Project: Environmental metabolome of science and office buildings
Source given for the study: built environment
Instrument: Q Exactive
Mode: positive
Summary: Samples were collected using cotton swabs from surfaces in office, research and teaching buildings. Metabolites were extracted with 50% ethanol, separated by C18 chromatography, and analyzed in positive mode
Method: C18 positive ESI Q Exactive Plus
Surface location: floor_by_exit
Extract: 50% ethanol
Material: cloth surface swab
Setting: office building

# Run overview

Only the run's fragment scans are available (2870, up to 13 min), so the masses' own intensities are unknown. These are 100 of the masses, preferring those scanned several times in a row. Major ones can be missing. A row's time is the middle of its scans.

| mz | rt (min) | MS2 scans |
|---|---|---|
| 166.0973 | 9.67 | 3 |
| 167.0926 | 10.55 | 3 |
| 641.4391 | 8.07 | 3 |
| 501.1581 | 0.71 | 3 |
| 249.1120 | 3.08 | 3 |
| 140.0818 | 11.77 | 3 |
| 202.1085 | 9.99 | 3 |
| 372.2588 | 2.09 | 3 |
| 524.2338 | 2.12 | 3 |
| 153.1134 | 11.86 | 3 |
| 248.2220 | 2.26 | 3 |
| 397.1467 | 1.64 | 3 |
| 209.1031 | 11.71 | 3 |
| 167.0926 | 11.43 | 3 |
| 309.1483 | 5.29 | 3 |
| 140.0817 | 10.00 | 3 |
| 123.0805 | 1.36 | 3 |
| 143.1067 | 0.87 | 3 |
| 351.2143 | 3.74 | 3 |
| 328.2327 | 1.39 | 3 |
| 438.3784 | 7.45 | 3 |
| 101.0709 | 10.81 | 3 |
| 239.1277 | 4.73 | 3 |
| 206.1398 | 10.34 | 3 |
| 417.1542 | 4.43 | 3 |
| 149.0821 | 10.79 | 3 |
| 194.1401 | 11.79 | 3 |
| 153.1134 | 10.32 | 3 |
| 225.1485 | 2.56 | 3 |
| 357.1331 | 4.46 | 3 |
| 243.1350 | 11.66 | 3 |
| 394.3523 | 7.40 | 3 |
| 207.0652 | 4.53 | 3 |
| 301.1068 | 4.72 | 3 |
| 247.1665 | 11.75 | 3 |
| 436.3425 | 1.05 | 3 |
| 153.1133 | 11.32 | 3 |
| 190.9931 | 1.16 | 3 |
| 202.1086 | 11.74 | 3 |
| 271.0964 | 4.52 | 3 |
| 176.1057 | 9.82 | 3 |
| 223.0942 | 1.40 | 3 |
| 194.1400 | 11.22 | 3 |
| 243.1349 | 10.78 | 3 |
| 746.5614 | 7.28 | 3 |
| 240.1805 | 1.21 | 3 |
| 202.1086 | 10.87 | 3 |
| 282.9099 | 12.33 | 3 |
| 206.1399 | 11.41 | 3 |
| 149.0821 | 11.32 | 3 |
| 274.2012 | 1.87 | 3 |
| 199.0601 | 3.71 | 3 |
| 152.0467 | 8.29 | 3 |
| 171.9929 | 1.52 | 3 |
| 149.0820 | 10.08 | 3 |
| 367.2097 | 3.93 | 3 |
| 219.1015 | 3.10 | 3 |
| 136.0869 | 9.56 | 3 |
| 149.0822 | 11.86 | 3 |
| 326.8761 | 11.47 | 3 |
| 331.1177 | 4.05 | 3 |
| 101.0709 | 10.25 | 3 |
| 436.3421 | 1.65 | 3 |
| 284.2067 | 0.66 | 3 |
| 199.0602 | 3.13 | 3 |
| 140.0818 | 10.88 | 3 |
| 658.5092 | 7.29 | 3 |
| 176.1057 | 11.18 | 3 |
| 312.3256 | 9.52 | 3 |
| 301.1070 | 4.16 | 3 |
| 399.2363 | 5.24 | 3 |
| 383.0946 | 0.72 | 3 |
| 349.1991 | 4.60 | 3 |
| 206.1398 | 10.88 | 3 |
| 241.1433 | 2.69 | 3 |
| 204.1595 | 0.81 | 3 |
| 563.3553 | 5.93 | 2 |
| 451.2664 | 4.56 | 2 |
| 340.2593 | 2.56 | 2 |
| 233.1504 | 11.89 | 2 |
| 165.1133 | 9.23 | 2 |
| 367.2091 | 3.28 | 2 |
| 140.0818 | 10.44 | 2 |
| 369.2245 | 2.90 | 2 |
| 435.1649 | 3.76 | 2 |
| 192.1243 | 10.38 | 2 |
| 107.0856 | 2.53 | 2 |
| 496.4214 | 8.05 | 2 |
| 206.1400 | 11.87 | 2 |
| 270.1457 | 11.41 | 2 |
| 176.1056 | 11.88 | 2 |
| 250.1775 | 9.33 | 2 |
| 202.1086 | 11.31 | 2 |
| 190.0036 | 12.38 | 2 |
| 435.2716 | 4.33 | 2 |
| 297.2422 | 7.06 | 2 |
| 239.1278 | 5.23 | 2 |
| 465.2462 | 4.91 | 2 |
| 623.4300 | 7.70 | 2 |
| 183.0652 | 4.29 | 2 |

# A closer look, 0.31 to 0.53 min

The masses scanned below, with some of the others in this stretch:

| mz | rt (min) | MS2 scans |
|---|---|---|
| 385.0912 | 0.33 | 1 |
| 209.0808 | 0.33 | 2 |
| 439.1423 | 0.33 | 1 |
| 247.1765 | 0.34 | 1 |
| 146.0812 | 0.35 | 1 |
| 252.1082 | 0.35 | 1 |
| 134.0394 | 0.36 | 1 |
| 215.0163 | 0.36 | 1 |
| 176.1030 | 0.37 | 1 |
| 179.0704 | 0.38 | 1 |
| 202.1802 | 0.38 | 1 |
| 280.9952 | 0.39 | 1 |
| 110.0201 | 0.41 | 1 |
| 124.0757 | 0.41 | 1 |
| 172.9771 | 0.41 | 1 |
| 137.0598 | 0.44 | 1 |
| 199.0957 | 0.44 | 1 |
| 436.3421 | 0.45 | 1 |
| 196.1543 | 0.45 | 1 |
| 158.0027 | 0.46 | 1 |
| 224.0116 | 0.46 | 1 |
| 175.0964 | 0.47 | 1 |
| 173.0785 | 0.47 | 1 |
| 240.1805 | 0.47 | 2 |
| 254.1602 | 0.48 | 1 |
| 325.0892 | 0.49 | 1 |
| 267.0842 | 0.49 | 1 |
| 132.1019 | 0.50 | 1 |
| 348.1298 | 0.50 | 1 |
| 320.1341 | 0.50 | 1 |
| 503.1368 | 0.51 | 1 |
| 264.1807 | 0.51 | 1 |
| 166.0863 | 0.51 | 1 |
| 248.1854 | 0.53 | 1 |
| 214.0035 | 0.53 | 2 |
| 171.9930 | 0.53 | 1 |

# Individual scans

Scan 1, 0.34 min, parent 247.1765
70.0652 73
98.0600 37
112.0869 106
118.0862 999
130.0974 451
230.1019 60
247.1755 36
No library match. Tentative formulas, best first: C10H23N4O3+ 0.31. Small ions: 130.0974 C5H12N3O+, 118.0862 C5H12NO2+, 112.0869 C5H10N3+, 70.0652 C4H8N+.

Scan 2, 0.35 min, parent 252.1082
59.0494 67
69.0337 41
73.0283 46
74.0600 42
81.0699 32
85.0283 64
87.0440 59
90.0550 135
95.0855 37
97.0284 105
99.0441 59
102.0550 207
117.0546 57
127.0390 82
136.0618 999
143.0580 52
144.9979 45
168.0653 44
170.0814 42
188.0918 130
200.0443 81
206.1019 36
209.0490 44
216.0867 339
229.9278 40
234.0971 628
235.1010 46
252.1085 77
Tentative composition C9H18NO7+. Another ion of the same compound would help confirm this.
Peaks:
59.0494 C3H7O+
69.0337 C4H5O+
73.0283 C3H5O2+
74.0600 C3H8NO+
85.0283 C4H5O2+
87.0440 C4H7O2+
90.0550 C3H8NO2+
97.0284 C5H5O2+
99.0441 C5H7O2+
102.0550 C4H8NO2+
117.0546 C5H9O3+
127.0390 C6H7O3+
168.0653 C8H10NO3+
170.0814 C8H12NO3+
188.0918 C8H14NO4+ (loss of CH2O2 + H2O)
216.0867 C9H14NO5+ (loss of 2 H2O)
234.0971 C9H16NO6+ (loss of H2O)
252.1085 C9H18NO7+ (precursor)

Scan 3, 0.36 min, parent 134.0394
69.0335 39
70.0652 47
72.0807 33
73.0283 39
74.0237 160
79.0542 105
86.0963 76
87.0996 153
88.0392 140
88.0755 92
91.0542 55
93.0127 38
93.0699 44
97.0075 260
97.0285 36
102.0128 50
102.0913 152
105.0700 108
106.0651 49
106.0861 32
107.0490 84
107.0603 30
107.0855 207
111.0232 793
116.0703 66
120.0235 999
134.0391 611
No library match. Formula: undetermined.

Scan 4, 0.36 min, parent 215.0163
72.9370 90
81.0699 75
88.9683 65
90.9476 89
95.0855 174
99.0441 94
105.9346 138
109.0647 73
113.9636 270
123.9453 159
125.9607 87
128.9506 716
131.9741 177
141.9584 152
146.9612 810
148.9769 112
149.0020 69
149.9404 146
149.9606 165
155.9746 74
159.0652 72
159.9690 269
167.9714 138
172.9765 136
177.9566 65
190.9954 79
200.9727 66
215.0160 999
Reads as inorganic or metal-containing ion.

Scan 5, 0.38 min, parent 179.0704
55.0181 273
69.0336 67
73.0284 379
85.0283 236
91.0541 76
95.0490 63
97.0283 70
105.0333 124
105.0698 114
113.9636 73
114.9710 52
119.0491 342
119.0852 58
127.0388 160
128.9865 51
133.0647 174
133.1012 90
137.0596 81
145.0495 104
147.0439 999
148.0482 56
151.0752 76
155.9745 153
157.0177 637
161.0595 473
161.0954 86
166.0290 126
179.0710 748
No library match. Formula: undetermined. Precursor loses H2O to 161.0595, CH4O to 147.0439, CH2O2 to 133.0647, C2H4O2 to 119.0491. Small ions: 151.0752 C9H11O2+, 137.0596 C8H9O2+, 127.0388 C6H7O3+, 119.0852 C9H11+, 105.0698 C8H9+, 97.0283 C5H5O2+, 95.0490 C6H7O+, 91.0541 C7H7+, 85.0283 C4H5O2+, 73.0284 C3H5O2+, 69.0336 C4H5O+, 55.0181 C3H3O+.

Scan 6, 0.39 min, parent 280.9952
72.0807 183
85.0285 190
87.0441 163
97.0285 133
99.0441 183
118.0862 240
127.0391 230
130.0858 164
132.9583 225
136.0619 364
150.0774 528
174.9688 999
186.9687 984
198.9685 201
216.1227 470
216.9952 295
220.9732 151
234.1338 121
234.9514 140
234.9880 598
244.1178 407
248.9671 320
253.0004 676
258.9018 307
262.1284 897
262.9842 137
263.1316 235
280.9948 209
Probably not a sample metabolite as such: iron adduct ion, FeC7H13O8+.

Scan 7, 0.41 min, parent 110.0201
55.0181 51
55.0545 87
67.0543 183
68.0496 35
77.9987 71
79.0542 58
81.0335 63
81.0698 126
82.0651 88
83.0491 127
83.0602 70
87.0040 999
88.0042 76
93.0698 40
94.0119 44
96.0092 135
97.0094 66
Reads as inorganic or metal-containing ion. A better scan would help confirm this.

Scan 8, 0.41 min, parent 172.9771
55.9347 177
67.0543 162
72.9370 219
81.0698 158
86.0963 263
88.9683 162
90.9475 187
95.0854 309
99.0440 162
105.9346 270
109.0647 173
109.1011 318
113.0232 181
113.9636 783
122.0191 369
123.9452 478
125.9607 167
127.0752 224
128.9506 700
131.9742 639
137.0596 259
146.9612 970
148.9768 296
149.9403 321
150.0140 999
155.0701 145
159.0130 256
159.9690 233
Probably not a sample metabolite as such: iron adduct ion, FeC4H7NO3+.

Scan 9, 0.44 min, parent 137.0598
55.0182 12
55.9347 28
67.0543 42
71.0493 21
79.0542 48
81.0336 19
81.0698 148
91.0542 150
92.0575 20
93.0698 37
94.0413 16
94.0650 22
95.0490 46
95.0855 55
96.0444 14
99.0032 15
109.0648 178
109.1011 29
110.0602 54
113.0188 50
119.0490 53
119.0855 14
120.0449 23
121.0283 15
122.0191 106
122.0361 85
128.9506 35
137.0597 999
Likely formula C8H8O2 ([M+H]+, ion C8H9O2+).
Peaks:
55.0182 C3H3O+ (loss of C5H6O)
67.0543 C5H7+ (loss of C3H2O2)
71.0493 C4H7O+ (loss of C4H2O)
79.0542 C6H7+ (loss of C2H2O2)
81.0336 C5H5O+ (loss of C3H4O)
81.0698 C6H9+ (loss of C2O2)
91.0542 C7H7+ (loss of CH2O2)
93.0698 C7H9+ (loss of CO2)
95.0490 C6H7O+ (loss of C2H2O)
109.0648 C7H9O+ (loss of CO)
119.0490 C8H7O+ (loss of H2O)
121.0283 C7H5O2+ (loss of CH4)
122.0361 C7H6O2+•
137.0597 C8H9O2+ (precursor)
Chance of each structure for C8H8O2 [M+H]+:
4-ethylcyclohexa-3,5-diene-1,2-dione, CCC1=CC(=O)C(=O)C=C1 (0.05)
3-ethylcyclohexa-3,5-diene-1,2-dione, CCC1=CC=CC(=O)C1=O (0.05)
2,6-Dimethylbenzoquinone, CC1=CC(=O)C=C(C)C1=O (0.04)
none of these (0.86)

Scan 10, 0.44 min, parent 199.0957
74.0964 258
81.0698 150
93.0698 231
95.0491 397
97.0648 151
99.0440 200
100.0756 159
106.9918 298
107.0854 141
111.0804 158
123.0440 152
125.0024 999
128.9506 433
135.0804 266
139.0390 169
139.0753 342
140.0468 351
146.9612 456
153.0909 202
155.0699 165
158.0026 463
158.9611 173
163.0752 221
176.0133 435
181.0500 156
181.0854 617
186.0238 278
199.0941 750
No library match. Formula: undetermined. Precursor loses H2O to 181.0854, 2 H2O to 163.0752, C2H4O2 to 139.0753, CH2O2 + H2O to 135.0804. Small ions: 155.0699 C8H11O3+, 153.0909 C9H13O2+, 139.0753 C8H11O2+, 139.0390 C7H7O3+, 135.0804 C9H11O+, 123.0440 C7H7O2+, 111.0804 C7H11O+, 107.0854 C8H11+, 99.0440 C5H7O2+, 97.0648 C6H9O+, 95.0491 C6H7O+, 93.0698 C7H9+, 81.0698 C6H9+.

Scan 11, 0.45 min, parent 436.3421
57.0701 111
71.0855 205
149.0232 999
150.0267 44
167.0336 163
Likely formula C26H42O4 ([M+NH4]+, ion C26H46NO4+). Class: Benzene and substituted derivatives.
Peaks:
57.0701 C4H9+
71.0855 C5H11+
149.0232 C8H5O3+
167.0336 C8H7O4+
Chance of each structure for C26H42O4 [M+NH4]+:
Dinonyl phthalate, CCCCCCCCCOC(=O)c1ccccc1C(=O)OCCCCCCCCC (0.11)
Octyl decyl phthalate, CCCCCCCCCCOC(=O)c1ccccc1C(=O)OCCCCCCCC (0.05)
1-O-heptyl 2-O-undecyl benzene-1,2-dicarboxylate, CCCCCCCCCCCOC(=O)c1ccccc1C(=O)OCCCCCCC (0.04)
bis(2-ethylheptyl) benzene-1,2-dicarboxylate, CCCCCC(CC)COC(=O)c1ccccc1C(=O)OCC(CC)CCCCC (0.03)
none of these (0.77)

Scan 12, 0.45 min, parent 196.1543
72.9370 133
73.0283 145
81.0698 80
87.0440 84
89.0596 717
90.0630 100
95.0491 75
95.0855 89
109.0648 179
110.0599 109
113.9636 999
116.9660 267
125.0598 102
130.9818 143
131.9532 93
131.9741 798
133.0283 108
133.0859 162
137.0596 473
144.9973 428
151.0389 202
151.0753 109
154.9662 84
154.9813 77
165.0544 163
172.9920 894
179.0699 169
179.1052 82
Likely formula C8H18O4 ([M+NH4]+, ion C8H22NO4+). Much of the strong signal is not assigned to this ion.

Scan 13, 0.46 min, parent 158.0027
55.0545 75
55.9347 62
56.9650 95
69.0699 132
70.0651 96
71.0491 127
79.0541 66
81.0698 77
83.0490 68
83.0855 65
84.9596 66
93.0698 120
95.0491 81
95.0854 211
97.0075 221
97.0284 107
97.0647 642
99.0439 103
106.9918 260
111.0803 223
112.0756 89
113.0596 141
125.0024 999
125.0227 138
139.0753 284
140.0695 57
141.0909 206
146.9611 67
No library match. Formula: undetermined. Small ions: 97.0284 C5H5O2+.

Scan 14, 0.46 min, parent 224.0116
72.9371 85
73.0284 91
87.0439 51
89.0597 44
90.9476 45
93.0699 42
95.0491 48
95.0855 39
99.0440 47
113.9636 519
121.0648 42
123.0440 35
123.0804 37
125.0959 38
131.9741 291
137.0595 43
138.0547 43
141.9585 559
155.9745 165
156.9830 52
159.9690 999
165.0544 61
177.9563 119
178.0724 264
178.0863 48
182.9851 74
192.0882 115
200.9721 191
Probably not a sample metabolite as such: iron adduct ion, FeC7H10N3O2+.

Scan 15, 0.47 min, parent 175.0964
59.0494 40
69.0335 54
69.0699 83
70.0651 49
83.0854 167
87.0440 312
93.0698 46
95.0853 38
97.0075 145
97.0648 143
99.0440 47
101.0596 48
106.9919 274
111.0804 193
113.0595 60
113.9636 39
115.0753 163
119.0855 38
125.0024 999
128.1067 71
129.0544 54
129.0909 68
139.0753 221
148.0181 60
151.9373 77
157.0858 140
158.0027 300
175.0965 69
Likely formula C8H14O4 ([M+H]+, ion C8H15O4+). Much of the strong signal is not assigned to this ion.

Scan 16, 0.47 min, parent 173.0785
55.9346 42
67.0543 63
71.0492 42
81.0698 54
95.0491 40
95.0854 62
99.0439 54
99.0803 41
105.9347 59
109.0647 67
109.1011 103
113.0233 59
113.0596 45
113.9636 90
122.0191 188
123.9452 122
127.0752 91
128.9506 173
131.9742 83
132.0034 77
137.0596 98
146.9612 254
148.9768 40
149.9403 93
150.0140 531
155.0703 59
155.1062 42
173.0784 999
Reads as inorganic or metal-containing ion. A better scan would help confirm this.

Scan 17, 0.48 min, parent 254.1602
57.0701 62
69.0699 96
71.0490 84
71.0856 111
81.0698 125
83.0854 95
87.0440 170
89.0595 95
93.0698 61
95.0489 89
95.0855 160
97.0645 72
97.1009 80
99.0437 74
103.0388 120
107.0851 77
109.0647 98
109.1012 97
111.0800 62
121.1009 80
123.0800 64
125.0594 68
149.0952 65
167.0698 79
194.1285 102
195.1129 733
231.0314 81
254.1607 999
Likely formula C10H20O6 ([M+NH4]+, ion C10H24NO6+). A better scan would help confirm this.
Peaks:
57.0701 C4H9+
69.0699 C5H9+
71.0490 C4H7O+
71.0856 C5H11+
81.0698 C6H9+
83.0854 C6H11+
87.0440 C4H7O2+
89.0595 C4H9O2+
93.0698 C7H9+
95.0489 C6H7O+
95.0855 C7H11+
97.0645 C6H9O+
97.1009 C7H13+
99.0437 C5H7O2+
103.0388 C4H7O3+
107.0851 C8H11+
109.0647 C7H9O+
109.1012 C8H13+
111.0800 C7H11O+
121.1009 C9H13+
123.0800 C8H11O+
125.0594 C7H9O2+
254.1607 C10H24NO6+ (precursor)

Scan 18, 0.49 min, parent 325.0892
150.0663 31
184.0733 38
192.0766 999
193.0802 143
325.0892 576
Ion formula C13H18NaO8+; adduct and structure open. Another ion of the same compound would help confirm this.

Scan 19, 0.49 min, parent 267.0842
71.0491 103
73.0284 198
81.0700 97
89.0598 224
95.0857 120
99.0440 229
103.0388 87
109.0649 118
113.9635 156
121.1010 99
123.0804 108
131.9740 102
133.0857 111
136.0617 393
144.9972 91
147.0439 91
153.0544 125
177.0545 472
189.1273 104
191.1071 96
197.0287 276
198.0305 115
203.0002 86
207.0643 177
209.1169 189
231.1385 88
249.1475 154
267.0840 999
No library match. Formula: undetermined. Precursor loses C2H4O2 to 207.0643. Small ions: 153.0544 C8H9O3+, 136.0617 C5H6N5+, 133.0857 C6H13O3+, 123.0804 C8H11O+, 121.1010 C9H13+, 109.0649 C7H9O+, 103.0388 C4H7O3+, 99.0440 C5H7O2+, 95.0857 C7H11+, 89.0598 C4H9O2+, 81.0700 C6H9+, 73.0284 C3H5O2+, 71.0491 C4H7O+.

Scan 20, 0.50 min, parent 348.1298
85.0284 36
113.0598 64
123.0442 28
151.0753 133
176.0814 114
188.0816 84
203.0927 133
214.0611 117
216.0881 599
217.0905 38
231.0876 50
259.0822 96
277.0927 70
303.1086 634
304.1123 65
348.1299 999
Likely formula C15H17N5O5 ([M+H]+, ion C15H18N5O5+).
Peaks:
85.0284 C4H5O2+
113.0598 C6H9O2+
123.0442 C7H7O2+
151.0753 C9H11O2+
176.0814 C9H10N3O+
188.0816 C10H10N3O+
203.0927 C10H11N4O+
214.0611 C11H8N3O2+
216.0881 C10H10N5O+
231.0876 C11H11N4O2+
259.0822 C12H11N4O3+ (loss of C3H7NO2)
277.0927 C12H13N4O4+ (loss of C3H5NO)
303.1086 C14H15N4O4+ (loss of CH3NO)
348.1299 C15H18N5O5+ (precursor)
Chance of each structure for C15H17N5O5 [M+H]+:
Kinetin Riboside, OCC1OC(n2cnc3c(NCc4ccco4)ncnc32)C(O)C1O (0.20)
none of these (0.80)

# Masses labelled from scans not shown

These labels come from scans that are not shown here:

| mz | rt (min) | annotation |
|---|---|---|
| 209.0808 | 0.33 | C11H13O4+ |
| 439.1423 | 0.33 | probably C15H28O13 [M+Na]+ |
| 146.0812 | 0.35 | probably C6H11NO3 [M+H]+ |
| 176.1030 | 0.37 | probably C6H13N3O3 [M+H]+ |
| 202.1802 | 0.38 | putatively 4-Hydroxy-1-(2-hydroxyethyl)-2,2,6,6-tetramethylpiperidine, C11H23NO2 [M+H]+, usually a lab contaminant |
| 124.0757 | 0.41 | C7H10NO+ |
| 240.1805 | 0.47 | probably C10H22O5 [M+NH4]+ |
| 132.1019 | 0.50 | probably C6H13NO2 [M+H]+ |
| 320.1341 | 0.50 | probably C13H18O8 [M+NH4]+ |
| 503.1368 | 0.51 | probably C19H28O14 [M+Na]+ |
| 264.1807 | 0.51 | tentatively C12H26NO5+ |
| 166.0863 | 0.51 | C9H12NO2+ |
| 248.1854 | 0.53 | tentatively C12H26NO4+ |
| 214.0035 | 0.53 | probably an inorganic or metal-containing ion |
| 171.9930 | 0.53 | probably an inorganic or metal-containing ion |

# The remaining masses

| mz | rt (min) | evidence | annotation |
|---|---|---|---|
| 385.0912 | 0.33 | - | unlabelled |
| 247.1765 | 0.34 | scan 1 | unlabelled |
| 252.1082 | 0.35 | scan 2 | tentatively C9H18NO7+ |
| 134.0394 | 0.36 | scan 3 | unlabelled |
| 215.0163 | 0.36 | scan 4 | probably an inorganic or metal-containing ion |
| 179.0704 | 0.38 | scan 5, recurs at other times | unlabelled (perhaps background, or a peak's tail) |
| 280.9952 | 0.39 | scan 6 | probably an iron adduct ion |
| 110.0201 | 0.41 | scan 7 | probably an inorganic or metal-containing ion |
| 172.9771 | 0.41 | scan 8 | probably an iron adduct ion |
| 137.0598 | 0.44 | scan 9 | probably C8H8O2 [M+H]+ |
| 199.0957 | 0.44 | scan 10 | unlabelled |
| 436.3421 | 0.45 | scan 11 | probably C26H42O4 [M+NH4]+ |
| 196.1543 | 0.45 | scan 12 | probably C8H18O4 [M+NH4]+ (the spectrum may be mixed) |
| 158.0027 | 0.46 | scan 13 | unlabelled |
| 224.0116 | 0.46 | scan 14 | probably an iron adduct ion |
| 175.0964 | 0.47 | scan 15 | probably C8H14O4 [M+H]+ (the spectrum may be mixed) |
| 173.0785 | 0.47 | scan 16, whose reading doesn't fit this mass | unlabelled |
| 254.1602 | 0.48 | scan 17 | probably C10H20O6 [M+NH4]+ |
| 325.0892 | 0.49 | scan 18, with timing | probably [M+Na]+ of the molecule that gives 320.1341 (C13H18O8) |
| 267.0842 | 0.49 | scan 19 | unlabelled |
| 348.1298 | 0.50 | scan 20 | probably C15H17N5O5 [M+H]+ |

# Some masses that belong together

- At 0.50 min, 2 masses probably come from one molecule, C13H18O8: 320.1341 [M+NH4]+ and 325.0892 [M+Na]+.